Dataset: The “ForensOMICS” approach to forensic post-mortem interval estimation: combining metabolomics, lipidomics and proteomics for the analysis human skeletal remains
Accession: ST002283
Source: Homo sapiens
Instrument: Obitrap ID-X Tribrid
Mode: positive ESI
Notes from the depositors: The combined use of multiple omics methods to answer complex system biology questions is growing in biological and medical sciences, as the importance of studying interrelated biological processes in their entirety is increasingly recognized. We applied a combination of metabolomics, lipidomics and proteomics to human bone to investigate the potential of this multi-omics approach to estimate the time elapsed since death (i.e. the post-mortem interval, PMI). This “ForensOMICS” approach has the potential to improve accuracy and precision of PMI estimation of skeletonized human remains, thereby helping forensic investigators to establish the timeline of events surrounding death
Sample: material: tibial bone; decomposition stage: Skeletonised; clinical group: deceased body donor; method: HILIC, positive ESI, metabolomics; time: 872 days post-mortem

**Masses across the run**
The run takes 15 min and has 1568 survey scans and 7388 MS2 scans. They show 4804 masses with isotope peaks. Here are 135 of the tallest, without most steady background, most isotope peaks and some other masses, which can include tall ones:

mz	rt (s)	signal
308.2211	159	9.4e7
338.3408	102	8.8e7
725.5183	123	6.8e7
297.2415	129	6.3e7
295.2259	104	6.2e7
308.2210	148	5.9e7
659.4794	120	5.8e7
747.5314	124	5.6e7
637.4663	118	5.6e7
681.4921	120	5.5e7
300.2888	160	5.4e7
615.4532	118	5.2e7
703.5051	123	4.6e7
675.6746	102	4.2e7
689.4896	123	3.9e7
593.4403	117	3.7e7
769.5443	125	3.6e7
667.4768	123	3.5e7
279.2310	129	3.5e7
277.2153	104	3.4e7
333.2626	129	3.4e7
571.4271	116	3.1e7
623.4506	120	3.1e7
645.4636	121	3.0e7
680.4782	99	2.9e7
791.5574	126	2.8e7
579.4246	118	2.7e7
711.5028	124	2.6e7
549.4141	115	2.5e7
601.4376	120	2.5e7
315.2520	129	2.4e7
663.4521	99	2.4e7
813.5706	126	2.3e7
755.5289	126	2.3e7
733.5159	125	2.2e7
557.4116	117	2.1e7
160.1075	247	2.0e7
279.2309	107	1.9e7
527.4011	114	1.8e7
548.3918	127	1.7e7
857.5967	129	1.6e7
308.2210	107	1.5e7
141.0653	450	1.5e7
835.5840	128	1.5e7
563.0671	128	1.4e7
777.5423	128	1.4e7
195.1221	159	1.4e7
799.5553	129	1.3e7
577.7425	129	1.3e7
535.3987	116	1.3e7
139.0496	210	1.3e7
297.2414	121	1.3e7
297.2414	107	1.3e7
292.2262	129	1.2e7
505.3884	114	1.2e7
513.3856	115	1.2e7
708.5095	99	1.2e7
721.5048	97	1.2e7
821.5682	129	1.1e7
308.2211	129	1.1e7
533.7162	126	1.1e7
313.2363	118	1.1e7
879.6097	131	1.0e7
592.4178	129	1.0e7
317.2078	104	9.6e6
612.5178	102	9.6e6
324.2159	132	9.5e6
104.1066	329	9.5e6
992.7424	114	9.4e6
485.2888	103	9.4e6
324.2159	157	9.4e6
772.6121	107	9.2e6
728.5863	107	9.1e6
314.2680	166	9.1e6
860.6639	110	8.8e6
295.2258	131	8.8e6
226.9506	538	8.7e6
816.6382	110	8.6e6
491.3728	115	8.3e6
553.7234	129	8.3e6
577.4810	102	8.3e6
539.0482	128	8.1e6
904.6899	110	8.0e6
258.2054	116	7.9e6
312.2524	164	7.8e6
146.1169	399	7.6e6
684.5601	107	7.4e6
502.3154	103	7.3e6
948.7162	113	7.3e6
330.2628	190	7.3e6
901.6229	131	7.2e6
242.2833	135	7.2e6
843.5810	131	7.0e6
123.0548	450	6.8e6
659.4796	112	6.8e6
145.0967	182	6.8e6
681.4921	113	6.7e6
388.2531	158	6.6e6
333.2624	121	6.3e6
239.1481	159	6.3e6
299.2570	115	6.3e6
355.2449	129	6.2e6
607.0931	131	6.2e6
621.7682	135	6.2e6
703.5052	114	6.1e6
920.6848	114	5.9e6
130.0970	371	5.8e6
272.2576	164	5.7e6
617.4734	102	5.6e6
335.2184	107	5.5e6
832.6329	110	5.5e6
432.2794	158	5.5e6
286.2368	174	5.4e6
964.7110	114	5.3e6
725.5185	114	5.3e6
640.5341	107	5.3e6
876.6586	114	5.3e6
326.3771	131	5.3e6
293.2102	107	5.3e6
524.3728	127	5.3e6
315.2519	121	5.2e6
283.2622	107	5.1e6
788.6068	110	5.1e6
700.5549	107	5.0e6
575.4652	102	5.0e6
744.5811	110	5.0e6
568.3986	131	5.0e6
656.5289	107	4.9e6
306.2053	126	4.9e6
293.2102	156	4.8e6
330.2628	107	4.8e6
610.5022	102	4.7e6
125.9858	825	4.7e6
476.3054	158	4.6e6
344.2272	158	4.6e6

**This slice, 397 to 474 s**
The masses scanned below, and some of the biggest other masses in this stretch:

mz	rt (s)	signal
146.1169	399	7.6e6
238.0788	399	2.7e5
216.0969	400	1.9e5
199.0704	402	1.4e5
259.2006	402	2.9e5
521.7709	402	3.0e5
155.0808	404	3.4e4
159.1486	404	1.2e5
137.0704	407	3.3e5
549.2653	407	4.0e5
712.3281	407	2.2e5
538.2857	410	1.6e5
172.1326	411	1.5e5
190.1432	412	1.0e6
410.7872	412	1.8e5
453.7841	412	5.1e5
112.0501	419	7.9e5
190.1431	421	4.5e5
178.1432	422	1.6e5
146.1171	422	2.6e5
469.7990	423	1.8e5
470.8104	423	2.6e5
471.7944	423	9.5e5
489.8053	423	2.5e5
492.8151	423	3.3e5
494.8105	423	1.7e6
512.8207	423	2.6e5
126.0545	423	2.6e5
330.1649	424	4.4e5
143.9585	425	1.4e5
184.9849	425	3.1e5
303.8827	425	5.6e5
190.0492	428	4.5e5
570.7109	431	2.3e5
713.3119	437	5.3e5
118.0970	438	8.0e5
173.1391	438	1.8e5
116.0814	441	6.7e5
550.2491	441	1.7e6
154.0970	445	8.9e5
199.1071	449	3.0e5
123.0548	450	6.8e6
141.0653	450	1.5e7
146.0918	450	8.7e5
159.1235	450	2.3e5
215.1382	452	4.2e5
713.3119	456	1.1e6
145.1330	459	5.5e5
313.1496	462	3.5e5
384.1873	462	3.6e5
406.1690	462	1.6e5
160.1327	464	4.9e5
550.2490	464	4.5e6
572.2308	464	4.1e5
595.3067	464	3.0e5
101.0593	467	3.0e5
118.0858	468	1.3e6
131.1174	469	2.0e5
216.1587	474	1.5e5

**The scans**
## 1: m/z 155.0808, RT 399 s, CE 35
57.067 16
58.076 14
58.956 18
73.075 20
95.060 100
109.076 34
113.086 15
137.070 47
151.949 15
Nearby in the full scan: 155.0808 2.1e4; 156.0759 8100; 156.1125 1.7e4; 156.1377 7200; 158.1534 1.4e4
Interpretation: Likely formula C7H10N2O2 ([M+H]+, ion C7H11N2O2+). Estimated probability 0.95.
Annotated peaks: m/z 73.075 C3H9N2+ (loss of C4H2O2); m/z 95.060 C5H7N2+ (loss of C2H4O2); m/z 109.076 C6H9N2+ (loss of CH2O2); m/z 137.070 C7H9N2O+ (loss of H2O)

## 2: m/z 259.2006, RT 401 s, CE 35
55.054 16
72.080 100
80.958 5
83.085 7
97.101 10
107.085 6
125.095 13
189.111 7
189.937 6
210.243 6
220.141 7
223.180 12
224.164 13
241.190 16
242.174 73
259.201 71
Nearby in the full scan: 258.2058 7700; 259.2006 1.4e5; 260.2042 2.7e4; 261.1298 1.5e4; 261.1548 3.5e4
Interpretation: Likely formula C13H26N2O3 ([M+H]+, ion C13H27N2O3+). Estimated probability 0.99.
Annotated peaks: m/z 55.054 C4H7+; m/z 72.080 C4H10N+; m/z 83.085 C6H11+; m/z 97.101 C7H13+; m/z 107.085 C8H11+; m/z 125.095 C8H13O+; m/z 223.180 C13H23N2O+ (loss of 2 H2O); m/z 224.164 C13H22NO2+ (loss of H2O + NH3); m/z 241.190 C13H25N2O2+ (loss of H2O); m/z 242.174 C13H24NO3+ (loss of NH3); m/z 259.201 C13H27N2O3+ precursor
Chance of each structure for C13H26N2O3 [M+H]+: NCCCCNC(=O)CCCCCCCC(=O)O (in silico), p=0.19; none of these, p=0.81

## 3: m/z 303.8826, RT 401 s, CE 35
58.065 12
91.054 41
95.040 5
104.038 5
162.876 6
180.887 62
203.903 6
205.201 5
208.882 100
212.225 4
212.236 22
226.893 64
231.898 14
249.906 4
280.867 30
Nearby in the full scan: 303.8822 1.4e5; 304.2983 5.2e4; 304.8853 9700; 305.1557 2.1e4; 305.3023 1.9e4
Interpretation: Likely inorganic or metal-containing ion. Estimated probability 0.80.

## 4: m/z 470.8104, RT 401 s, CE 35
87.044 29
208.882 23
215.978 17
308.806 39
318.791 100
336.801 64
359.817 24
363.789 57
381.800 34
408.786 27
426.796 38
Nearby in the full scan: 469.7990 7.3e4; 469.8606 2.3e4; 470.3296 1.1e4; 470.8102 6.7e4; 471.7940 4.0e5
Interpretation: Likely inorganic or metal-containing ion. Estimated probability 0.80.

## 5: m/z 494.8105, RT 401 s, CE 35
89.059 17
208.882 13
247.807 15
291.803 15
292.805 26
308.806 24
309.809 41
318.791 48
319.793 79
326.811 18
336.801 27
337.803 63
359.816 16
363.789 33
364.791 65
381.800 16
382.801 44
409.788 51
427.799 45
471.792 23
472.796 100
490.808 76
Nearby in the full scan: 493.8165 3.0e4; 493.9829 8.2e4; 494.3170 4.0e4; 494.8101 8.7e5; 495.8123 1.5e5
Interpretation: Likely inorganic or metal-containing ion. Estimated probability 0.80.

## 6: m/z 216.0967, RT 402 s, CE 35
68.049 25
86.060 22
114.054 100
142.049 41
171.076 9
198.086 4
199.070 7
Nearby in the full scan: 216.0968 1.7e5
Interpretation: Likely formula C8H13N3O4 ([M+H]+, ion C8H14N3O4+). Estimated probability 0.99.
Annotated peaks: m/z 68.049 C4H6N+; m/z 86.060 C4H8NO+; m/z 114.054 C5H8NO2+; m/z 142.049 C6H8NO3+ (loss of C2H6N2O); m/z 171.076 C7H11N2O3+ (loss of CH3NO); m/z 198.086 C8H12N3O3+ (loss of H2O); m/z 199.070 C8H11N2O4+ (loss of NH3)
Chance of each structure for C8H13N3O4 [M+H]+: NC(=O)CNC(=O)C1CC(O)CN1C=O (in silico), p=0.12; NC(=O)CNC(=O)CN1CC(O)CC1=O, p=0.04; none of these, p=0.84

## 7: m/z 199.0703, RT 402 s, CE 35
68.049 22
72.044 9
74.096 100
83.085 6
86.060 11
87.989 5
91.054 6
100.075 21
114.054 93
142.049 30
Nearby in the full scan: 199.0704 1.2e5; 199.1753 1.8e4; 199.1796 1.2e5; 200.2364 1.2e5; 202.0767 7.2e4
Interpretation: Appears at about the same time as scan 6, and the two masses fit one molecule, C8H13N3O4, as [M+H]+ there and [M+H-NH3]+ here. That would make the ion C8H11N2O4+.
Annotated peaks: m/z 68.049 C4H6N+; m/z 72.044 C3H6NO+; m/z 83.085 C6H11+; m/z 86.060 C4H8NO+; m/z 91.054 C7H7+; m/z 100.075 C5H10NO+ (loss of C3HNO3); m/z 114.054 C5H8NO2+ (loss of C3H3NO2); m/z 142.049 C6H8NO3+ (loss of C2H3NO)

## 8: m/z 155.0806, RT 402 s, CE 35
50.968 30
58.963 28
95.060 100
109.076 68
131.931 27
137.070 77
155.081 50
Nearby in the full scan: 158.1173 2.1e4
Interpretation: Likely formula C7H10N2O2 ([M+H]+, ion C7H11N2O2+). Estimated probability 0.97.
Annotated peaks: m/z 95.060 C5H7N2+ (loss of C2H4O2); m/z 109.076 C6H9N2+ (loss of CH2O2); m/z 137.070 C7H9N2O+ (loss of H2O); m/z 155.081 C7H11N2O2+ precursor

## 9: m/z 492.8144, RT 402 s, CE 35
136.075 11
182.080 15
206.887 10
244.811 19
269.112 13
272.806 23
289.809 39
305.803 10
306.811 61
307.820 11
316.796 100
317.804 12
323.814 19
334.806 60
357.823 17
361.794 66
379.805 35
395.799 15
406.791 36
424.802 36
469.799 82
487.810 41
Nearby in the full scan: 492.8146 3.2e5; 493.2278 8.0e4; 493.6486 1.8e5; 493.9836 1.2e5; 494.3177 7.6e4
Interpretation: Likely inorganic or metal-containing ion. Estimated probability 0.80.

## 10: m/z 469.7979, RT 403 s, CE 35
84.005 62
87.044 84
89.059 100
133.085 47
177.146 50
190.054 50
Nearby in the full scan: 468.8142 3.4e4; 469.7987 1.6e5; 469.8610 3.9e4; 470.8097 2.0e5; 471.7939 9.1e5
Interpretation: Ion formula probably C13H8Br3NNaO2+. Some main peaks are unassigned, so the spectrum may be mixed.

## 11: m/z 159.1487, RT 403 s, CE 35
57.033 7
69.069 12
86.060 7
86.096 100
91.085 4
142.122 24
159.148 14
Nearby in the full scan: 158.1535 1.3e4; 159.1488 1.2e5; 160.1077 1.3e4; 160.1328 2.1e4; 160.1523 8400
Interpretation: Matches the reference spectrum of C3:0 Cadaverine. Formula C8H18N2O, ion [M+H]+, structure CCC(=O)NCCCCCN.
Annotated peaks: m/z 57.033 C3H5O+; m/z 69.069 C5H9+ (loss of C3H10N2O); m/z 86.060 C4H8NO+ (loss of C4H11N); m/z 86.096 C5H12N+ (loss of C3H7NO); m/z 142.122 C8H16NO+ (loss of NH3); m/z 159.148 C8H19N2O+ precursor

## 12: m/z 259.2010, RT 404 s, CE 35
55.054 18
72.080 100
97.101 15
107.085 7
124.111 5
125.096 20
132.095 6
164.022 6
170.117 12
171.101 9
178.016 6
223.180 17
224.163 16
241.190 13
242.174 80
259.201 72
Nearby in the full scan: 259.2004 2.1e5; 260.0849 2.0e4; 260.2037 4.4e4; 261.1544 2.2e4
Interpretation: Likely formula C13H26N2O3 ([M+H]+, ion C13H27N2O3+). Estimated probability 0.99.
Annotated peaks: m/z 55.054 C4H7+; m/z 72.080 C4H10N+; m/z 97.101 C7H13+; m/z 107.085 C8H11+; m/z 124.111 C8H14N+; m/z 125.096 C8H13O+; m/z 170.117 C9H16NO2+ (loss of C4H11NO); m/z 171.101 C9H15O3+ (loss of C4H12N2); m/z 223.180 C13H23N2O+ (loss of 2 H2O); m/z 224.163 C13H22NO2+ (loss of H2O + NH3); m/z 241.190 C13H25N2O2+ (loss of H2O); m/z 242.174 C13H24NO3+ (loss of NH3); m/z 259.201 C13H27N2O3+ precursor
Chance of each structure for C13H26N2O3 [M+H]+: NCCCCNC(=O)CCCCCCCC(=O)O (in silico), p=0.19; none of these, p=0.81

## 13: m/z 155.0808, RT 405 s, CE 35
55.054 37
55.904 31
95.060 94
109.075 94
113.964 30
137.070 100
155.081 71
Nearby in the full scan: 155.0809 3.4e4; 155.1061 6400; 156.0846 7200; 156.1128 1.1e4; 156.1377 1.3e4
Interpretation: Likely formula C7H10N2O2 ([M+H]+, ion C7H11N2O2+). Estimated probability 0.98.
Annotated peaks: m/z 55.054 C4H7+; m/z 95.060 C5H7N2+ (loss of C2H4O2); m/z 109.075 C6H9N2+ (loss of CH2O2); m/z 137.070 C7H9N2O+ (loss of H2O); m/z 155.081 C7H11N2O2+ precursor

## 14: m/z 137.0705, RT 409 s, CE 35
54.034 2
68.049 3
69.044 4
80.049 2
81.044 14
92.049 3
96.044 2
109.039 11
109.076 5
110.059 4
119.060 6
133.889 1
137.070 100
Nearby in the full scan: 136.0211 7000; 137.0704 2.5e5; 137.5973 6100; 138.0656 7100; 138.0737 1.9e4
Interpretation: The ion is C7H9N2O+. Estimated probability 1.00.
Annotated peaks: m/z 54.034 C3H4N+ (loss of C4H5NO); m/z 68.049 C4H6N+ (loss of C3H3NO); m/z 69.044 C3H5N2+ (loss of C4H4O); m/z 80.049 C5H6N+ (loss of C2H3NO); m/z 81.044 C4H5N2+ (loss of C3H4O); m/z 92.049 C6H6N+ (loss of CH3NO); m/z 96.044 C5H6NO+ (loss of C2H3N); m/z 109.039 C5H5N2O+ (loss of C2H4); m/z 109.076 C6H9N2+ (loss of CO); m/z 110.059 C6H8NO+ (loss of HCN); m/z 119.060 C7H7N2+ (loss of H2O); m/z 137.070 C7H9N2O+ precursor

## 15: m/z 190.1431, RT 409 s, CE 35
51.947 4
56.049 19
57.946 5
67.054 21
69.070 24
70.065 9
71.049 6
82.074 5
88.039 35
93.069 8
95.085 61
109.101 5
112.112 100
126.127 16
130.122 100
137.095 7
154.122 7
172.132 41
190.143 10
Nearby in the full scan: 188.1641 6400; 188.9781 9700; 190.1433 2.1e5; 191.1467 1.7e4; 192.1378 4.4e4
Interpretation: Likely formula C9H19NO3 ([M+H]+, ion C9H20NO3+). Estimated probability 0.97. Likely class: Carboxylic acids and derivatives.
Annotated peaks: m/z 56.049 C3H6N+; m/z 67.054 C5H7+; m/z 69.070 C5H9+; m/z 70.065 C4H8N+; m/z 71.049 C4H7O+; m/z 88.039 C3H6NO2+; m/z 93.069 C7H9+; m/z 95.085 C7H11+; m/z 109.101 C8H13+; m/z 112.112 C7H14N+ (loss of C2H6O3); m/z 126.127 C8H16N+ (loss of CH2O2 + H2O); m/z 130.122 C7H16NO+ (loss of C2H4O2); m/z 137.095 C9H13O+ (loss of 2 H2O + NH3); m/z 154.122 C9H16NO+ (loss of 2 H2O); m/z 172.132 C9H18NO2+ (loss of H2O); m/z 190.143 C9H20NO3+ precursor
Chance of each structure for C9H19NO3 [M+H]+: CCCCCC(O)C(N)CC(=O)O (in silico), p=0.19; CCCCC(O)CC(N)CC(=O)O (in silico), p=0.03; none of these, p=0.78

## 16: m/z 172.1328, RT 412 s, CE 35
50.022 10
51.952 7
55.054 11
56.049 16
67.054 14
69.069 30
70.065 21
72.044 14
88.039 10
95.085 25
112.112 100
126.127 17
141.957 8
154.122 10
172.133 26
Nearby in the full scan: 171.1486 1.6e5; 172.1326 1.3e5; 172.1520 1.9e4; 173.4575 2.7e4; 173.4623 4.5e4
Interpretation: Comes out with scan 15, and the two masses fit one molecule, C9H19NO3, as [M+H]+ there and [M+H-H2O]+ here. So this ion is probably C9H18NO2+.
Annotated peaks: m/z 55.054 C4H7+; m/z 56.049 C3H6N+; m/z 67.054 C5H7+; m/z 69.069 C5H9+; m/z 70.065 C4H8N+; m/z 72.044 C3H6NO+; m/z 88.039 C3H6NO2+ (loss of C6H12); m/z 95.085 C7H11+ (loss of C2H7NO2); m/z 112.112 C7H14N+ (loss of C2H4O2); m/z 126.127 C8H16N+ (loss of CH2O2); m/z 154.122 C9H16NO+ (loss of H2O); m/z 172.133 C9H18NO2+ precursor

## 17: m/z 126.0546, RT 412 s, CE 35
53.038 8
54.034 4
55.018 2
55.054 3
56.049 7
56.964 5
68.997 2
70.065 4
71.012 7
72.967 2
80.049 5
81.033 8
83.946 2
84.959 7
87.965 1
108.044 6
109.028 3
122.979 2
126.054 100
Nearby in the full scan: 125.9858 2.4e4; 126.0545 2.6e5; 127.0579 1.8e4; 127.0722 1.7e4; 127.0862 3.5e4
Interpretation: Likely formula C6H7NO2 ([M+H]+, ion C6H8NO2+). Estimated probability 0.96.
Annotated peaks: m/z 53.038 C4H5+ (loss of C2H3NO2); m/z 54.034 C3H4N+ (loss of C3H4O2); m/z 55.018 C3H3O+ (loss of C3H5NO); m/z 55.054 C4H7+ (loss of C2HNO2); m/z 56.049 C3H6N+ (loss of C3H2O2); m/z 68.997 C3HO2+ (loss of C3H7N); m/z 70.065 C4H8N+ (loss of C2O2); m/z 71.012 C3H3O2+ (loss of C3H5N); m/z 80.049 C5H6N+ (loss of CH2O2); m/z 81.033 C5H5O+ (loss of CH3NO); m/z 108.044 C6H6NO+ (loss of H2O); m/z 109.028 C6H5O2+ (loss of NH3); m/z 126.054 C6H8NO2+ precursor
Chance of each structure for C6H7NO2 [M+H]+: 2-methyl-4H-1,4-oxazepin-5-one, CC1=CNC(=O)C=CO1, p=0.06; Cc1occc(=O)c1N (in silico), p=0.04; Cc1c(N)occc1=O (in silico), p=0.03; none of these, p=0.87

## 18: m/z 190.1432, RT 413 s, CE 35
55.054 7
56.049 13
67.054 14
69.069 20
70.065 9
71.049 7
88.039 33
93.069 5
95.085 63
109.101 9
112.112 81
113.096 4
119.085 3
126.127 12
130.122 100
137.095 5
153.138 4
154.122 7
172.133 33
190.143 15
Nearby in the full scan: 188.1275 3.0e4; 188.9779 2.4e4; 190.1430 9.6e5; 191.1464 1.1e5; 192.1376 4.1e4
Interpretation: Likely formula C9H19NO3 ([M+H]+, ion C9H20NO3+). Estimated probability 0.97. Likely class: Carboxylic acids and derivatives.
Annotated peaks: m/z 55.054 C4H7+; m/z 56.049 C3H6N+; m/z 67.054 C5H7+; m/z 69.069 C5H9+; m/z 70.065 C4H8N+; m/z 71.049 C4H7O+; m/z 88.039 C3H6NO2+; m/z 93.069 C7H9+; m/z 95.085 C7H11+; m/z 109.101 C8H13+; m/z 112.112 C7H14N+ (loss of C2H6O3); m/z 126.127 C8H16N+ (loss of CH2O2 + H2O); m/z 130.122 C7H16NO+ (loss of C2H4O2); m/z 137.095 C9H13O+ (loss of 2 H2O + NH3); m/z 154.122 C9H16NO+ (loss of 2 H2O); m/z 172.133 C9H18NO2+ (loss of H2O); m/z 190.143 C9H20NO3+ precursor
Chance of each structure for C9H19NO3 [M+H]+: CCCCCC(O)C(N)CC(=O)O (in silico), p=0.19; CCCCC(O)CC(N)CC(=O)O (in silico), p=0.03; none of these, p=0.78

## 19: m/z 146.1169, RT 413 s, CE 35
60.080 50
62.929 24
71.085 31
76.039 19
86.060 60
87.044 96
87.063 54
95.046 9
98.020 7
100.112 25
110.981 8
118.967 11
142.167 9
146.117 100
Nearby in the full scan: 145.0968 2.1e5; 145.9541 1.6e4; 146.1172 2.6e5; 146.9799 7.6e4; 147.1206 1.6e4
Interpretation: The ion is C7H16NO2+. Estimated probability 1.00.
Annotated peaks: m/z 60.080 C3H10N+ (loss of C4H6O2); m/z 71.085 C5H11+ (loss of C2H5NO2); m/z 76.039 C2H6NO2+ (loss of C5H10); m/z 86.060 C4H8NO+ (loss of C3H8O); m/z 87.044 C4H7O2+ (loss of C3H9N); m/z 100.112 C6H14N+ (loss of CH2O2); m/z 146.117 C7H16NO2+ precursor

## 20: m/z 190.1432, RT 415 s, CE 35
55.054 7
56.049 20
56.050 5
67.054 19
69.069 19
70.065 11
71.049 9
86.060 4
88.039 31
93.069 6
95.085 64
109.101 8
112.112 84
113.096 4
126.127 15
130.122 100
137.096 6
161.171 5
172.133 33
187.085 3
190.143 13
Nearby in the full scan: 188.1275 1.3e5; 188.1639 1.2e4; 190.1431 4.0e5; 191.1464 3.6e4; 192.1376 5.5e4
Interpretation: Likely formula C9H19NO3 ([M+H]+, ion C9H20NO3+). Estimated probability 0.96.
Annotated peaks: m/z 55.054 C4H7+; m/z 56.049 C3H6N+; m/z 67.054 C5H7+; m/z 69.069 C5H9+; m/z 70.065 C4H8N+; m/z 71.049 C4H7O+; m/z 88.039 C3H6NO2+; m/z 93.069 C7H9+; m/z 95.085 C7H11+; m/z 109.101 C8H13+; m/z 112.112 C7H14N+ (loss of C2H6O3); m/z 113.096 C7H13O+ (loss of C2H7NO2); m/z 126.127 C8H16N+ (loss of CH2O2 + H2O); m/z 130.122 C7H16NO+ (loss of C2H4O2); m/z 137.096 C9H13O+ (loss of 2 H2O + NH3); m/z 172.133 C9H18NO2+ (loss of H2O); m/z 190.143 C9H20NO3+ precursor
Chance of each structure for C9H19NO3 [M+H]+: CCCCCC(O)C(N)CC(=O)O (in silico), p=0.19; CCCCC(O)CC(N)CC(=O)O (in silico), p=0.03; none of these, p=0.78

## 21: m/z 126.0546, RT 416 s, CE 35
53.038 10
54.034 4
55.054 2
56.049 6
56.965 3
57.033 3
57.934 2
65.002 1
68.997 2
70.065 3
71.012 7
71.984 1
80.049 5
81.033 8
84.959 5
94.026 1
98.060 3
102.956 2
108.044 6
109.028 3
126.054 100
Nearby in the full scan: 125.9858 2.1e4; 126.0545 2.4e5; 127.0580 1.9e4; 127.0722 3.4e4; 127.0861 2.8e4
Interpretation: Likely formula C6H7NO2 ([M+H]+, ion C6H8NO2+). Estimated probability 0.97.
Annotated peaks: m/z 53.038 C4H5+ (loss of C2H3NO2); m/z 54.034 C3H4N+ (loss of C3H4O2); m/z 55.054 C4H7+ (loss of C2HNO2); m/z 56.049 C3H6N+ (loss of C3H2O2); m/z 57.033 C3H5O+ (loss of C3H3NO); m/z 65.002 C4HO+ (loss of C2H7NO); m/z 68.997 C3HO2+ (loss of C3H7N); m/z 70.065 C4H8N+ (loss of C2O2); m/z 71.012 C3H3O2+ (loss of C3H5N); m/z 80.049 C5H6N+ (loss of CH2O2); m/z 81.033 C5H5O+ (loss of CH3NO); m/z 98.060 C5H8NO+ (loss of CO); m/z 108.044 C6H6NO+ (loss of H2O); m/z 109.028 C6H5O2+ (loss of NH3); m/z 126.054 C6H8NO2+ precursor
Chance of each structure for C6H7NO2 [M+H]+: 2-methyl-4H-1,4-oxazepin-5-one, CC1=CNC(=O)C=CO1, p=0.06; Cc1occc(=O)c1N (in silico), p=0.04; Cc1c(N)occc1=O (in silico), p=0.03; none of these, p=0.87

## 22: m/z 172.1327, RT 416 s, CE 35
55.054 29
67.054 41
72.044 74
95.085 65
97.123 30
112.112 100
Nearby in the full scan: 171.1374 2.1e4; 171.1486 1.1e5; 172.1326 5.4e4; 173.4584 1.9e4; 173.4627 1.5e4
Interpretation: Comes out with scan 15, and together they fit one molecule, C9H19NO3, as [M+H]+ there and [M+H-H2O]+ here. So this ion is probably C9H18NO2+.
Annotated peaks: m/z 55.054 C4H7+; m/z 67.054 C5H7+; m/z 72.044 C3H6NO+; m/z 95.085 C7H11+ (loss of C2H7NO2); m/z 112.112 C7H14N+ (loss of C2H4O2)

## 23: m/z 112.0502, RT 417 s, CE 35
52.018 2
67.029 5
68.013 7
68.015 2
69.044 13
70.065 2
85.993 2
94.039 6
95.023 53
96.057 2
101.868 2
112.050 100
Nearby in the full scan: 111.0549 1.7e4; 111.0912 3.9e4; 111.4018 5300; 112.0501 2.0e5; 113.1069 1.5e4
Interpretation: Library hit: Cytosine; C4H5N3O; [M+H]+; Nc1ccnc(=O)[nH]1.
Annotated peaks: m/z 52.018 C3H2N+ (loss of CH4N2O); m/z 67.029 C3H3N2+ (loss of CH3NO); m/z 68.013 C3H2NO+ (loss of CH4N2); m/z 69.044 C3H5N2+ (loss of HNCO); m/z 94.039 C4H4N3+ (loss of H2O); m/z 95.023 C4H3N2O+ (loss of NH3); m/z 112.050 C4H6N3O+ precursor

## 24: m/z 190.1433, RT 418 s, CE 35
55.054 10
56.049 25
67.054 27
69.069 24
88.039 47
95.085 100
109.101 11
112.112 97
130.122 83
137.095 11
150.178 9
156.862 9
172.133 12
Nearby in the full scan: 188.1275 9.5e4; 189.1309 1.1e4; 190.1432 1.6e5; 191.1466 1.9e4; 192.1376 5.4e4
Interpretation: The ion is C9H20NO3+. Estimated probability 1.00.
Annotated peaks: m/z 55.054 C4H7+; m/z 56.049 C3H6N+; m/z 67.054 C5H7+; m/z 69.069 C5H9+; m/z 88.039 C3H6NO2+; m/z 95.085 C7H11+; m/z 109.101 C8H13+; m/z 112.112 C7H14N+ (loss of C2H6O3); m/z 130.122 C7H16NO+ (loss of C2H4O2); m/z 137.095 C9H13O+ (loss of 2 H2O + NH3); m/z 172.133 C9H18NO2+ (loss of H2O)

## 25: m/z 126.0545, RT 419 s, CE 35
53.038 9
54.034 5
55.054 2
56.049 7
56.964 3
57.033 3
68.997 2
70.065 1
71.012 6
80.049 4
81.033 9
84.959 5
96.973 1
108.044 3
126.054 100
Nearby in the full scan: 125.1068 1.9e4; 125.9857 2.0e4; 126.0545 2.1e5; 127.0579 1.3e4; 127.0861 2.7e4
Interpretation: Likely formula C6H7NO2 ([M+H]+, ion C6H8NO2+). Estimated probability 0.96.
Annotated peaks: m/z 53.038 C4H5+ (loss of C2H3NO2); m/z 54.034 C3H4N+ (loss of C3H4O2); m/z 55.054 C4H7+ (loss of C2HNO2); m/z 56.049 C3H6N+ (loss of C3H2O2); m/z 57.033 C3H5O+ (loss of C3H3NO); m/z 68.997 C3HO2+ (loss of C3H7N); m/z 70.065 C4H8N+ (loss of C2O2); m/z 71.012 C3H3O2+ (loss of C3H5N); m/z 80.049 C5H6N+ (loss of CH2O2); m/z 81.033 C5H5O+ (loss of CH3NO); m/z 108.044 C6H6NO+ (loss of H2O); m/z 126.054 C6H8NO2+ precursor
Chance of each structure for C6H7NO2 [M+H]+: 2-methyl-4H-1,4-oxazepin-5-one, CC1=CNC(=O)C=CO1, p=0.06; Cc1occc(=O)c1N (in silico), p=0.04; Cc1c(N)occc1=O (in silico), p=0.03; none of these, p=0.87

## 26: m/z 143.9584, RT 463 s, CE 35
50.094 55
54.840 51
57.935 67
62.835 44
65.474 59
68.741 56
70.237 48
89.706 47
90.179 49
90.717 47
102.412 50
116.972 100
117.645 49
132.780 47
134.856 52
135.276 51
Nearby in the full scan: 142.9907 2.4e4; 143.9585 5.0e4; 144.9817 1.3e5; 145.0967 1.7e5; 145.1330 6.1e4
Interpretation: Likely inorganic or metal-containing ion. This scan alone may not settle the call. Estimated probability 0.78.

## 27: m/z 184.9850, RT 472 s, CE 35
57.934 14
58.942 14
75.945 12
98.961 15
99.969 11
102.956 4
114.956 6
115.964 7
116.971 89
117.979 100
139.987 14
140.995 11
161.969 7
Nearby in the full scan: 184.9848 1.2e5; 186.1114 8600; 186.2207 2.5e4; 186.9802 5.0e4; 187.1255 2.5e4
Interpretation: Likely inorganic or metal-containing ion. Estimated probability 0.80.

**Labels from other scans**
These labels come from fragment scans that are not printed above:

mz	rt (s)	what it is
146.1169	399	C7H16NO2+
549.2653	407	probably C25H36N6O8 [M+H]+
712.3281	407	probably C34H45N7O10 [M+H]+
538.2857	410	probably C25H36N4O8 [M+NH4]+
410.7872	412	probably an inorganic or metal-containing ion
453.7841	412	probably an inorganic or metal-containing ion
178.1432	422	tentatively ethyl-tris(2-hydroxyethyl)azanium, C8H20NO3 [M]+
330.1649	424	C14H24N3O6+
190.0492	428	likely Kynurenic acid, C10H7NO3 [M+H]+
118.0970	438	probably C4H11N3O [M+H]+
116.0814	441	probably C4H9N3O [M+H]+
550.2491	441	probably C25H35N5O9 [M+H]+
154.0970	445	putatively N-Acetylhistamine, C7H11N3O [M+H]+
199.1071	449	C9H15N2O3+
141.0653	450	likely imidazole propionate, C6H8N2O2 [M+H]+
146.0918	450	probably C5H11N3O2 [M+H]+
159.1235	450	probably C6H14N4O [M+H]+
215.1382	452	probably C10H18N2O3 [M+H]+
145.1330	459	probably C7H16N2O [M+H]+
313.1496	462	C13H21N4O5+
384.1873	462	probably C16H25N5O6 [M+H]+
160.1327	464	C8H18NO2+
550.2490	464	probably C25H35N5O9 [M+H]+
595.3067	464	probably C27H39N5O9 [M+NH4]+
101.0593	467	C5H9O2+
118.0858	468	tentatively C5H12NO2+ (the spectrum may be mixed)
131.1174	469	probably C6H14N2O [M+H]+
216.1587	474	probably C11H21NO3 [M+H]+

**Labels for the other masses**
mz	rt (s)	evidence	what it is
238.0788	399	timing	probably [M+Na]+ of the molecule that gives 216.0969 (C8H13N3O4)
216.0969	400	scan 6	probably C8H13N3O4 [M+H]+
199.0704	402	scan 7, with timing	probably [M+H-NH3]+ of the molecule that gives 216.0969 (C8H13N3O4)
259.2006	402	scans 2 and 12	probably C13H26N2O3 [M+H]+
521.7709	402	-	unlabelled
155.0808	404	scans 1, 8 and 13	probably C7H10N2O2 [M+H]+
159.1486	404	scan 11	putatively C3:0 Cadaverine, C8H18N2O [M+H]+
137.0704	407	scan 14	C7H9N2O+
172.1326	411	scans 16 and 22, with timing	probably [M+H-H2O]+ of the molecule that gives 190.1432 (C9H19NO3)
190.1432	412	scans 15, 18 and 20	probably C9H19NO3 [M+H]+
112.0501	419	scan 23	putatively Cytosine, C4H5N3O [M+H]+
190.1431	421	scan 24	C9H20NO3+
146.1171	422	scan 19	C7H16NO2+
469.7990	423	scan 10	tentatively C13H8Br3NNaO2+ (the spectrum may be mixed)
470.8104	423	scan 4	probably an inorganic or metal-containing ion
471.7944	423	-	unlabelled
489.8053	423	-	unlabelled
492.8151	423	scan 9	probably an inorganic or metal-containing ion
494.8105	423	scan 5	probably an inorganic or metal-containing ion
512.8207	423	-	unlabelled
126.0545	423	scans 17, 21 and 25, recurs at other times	probably C6H7NO2 [M+H]+ (perhaps background, or a peak's tail)
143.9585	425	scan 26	probably an inorganic or metal-containing ion
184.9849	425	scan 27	probably an inorganic or metal-containing ion
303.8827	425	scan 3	probably an inorganic or metal-containing ion
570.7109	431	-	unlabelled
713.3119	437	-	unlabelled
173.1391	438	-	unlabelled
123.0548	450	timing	probably [M+H-H2O]+ of the molecule that gives 141.0653 (likely imidazole propionate)
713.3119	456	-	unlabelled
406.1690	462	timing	probably [M+Na]+ of the molecule that gives 384.1873 (C16H25N5O6)
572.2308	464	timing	probably [M+Na]+ of the molecule that gives 550.2490 (C25H35N5O9)

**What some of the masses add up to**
- At 400 s, 3 masses probably come from one molecule, C8H13N3O4: 216.0969 [M+H]+, 238.0788 [M+Na]+ and 199.0704 [M+H-NH3]+.
- At 412 s, 2 masses probably come from one molecule, C9H19NO3: 190.1432 [M+H]+ and 172.1326 [M+H-H2O]+.
- At 450 s, 2 masses probably come from one molecule, likely imidazole propionate (C6H8N2O2): 141.0653 [M+H]+ and 123.0548 [M+H-H2O]+.
- At 462 s, 2 masses probably come from one molecule, C16H25N5O6: 384.1873 [M+H]+ and 406.1690 [M+Na]+.
- At 464 s, 2 masses probably come from one molecule, C25H35N5O9: 550.2490 [M+H]+ and 572.2308 [M+Na]+.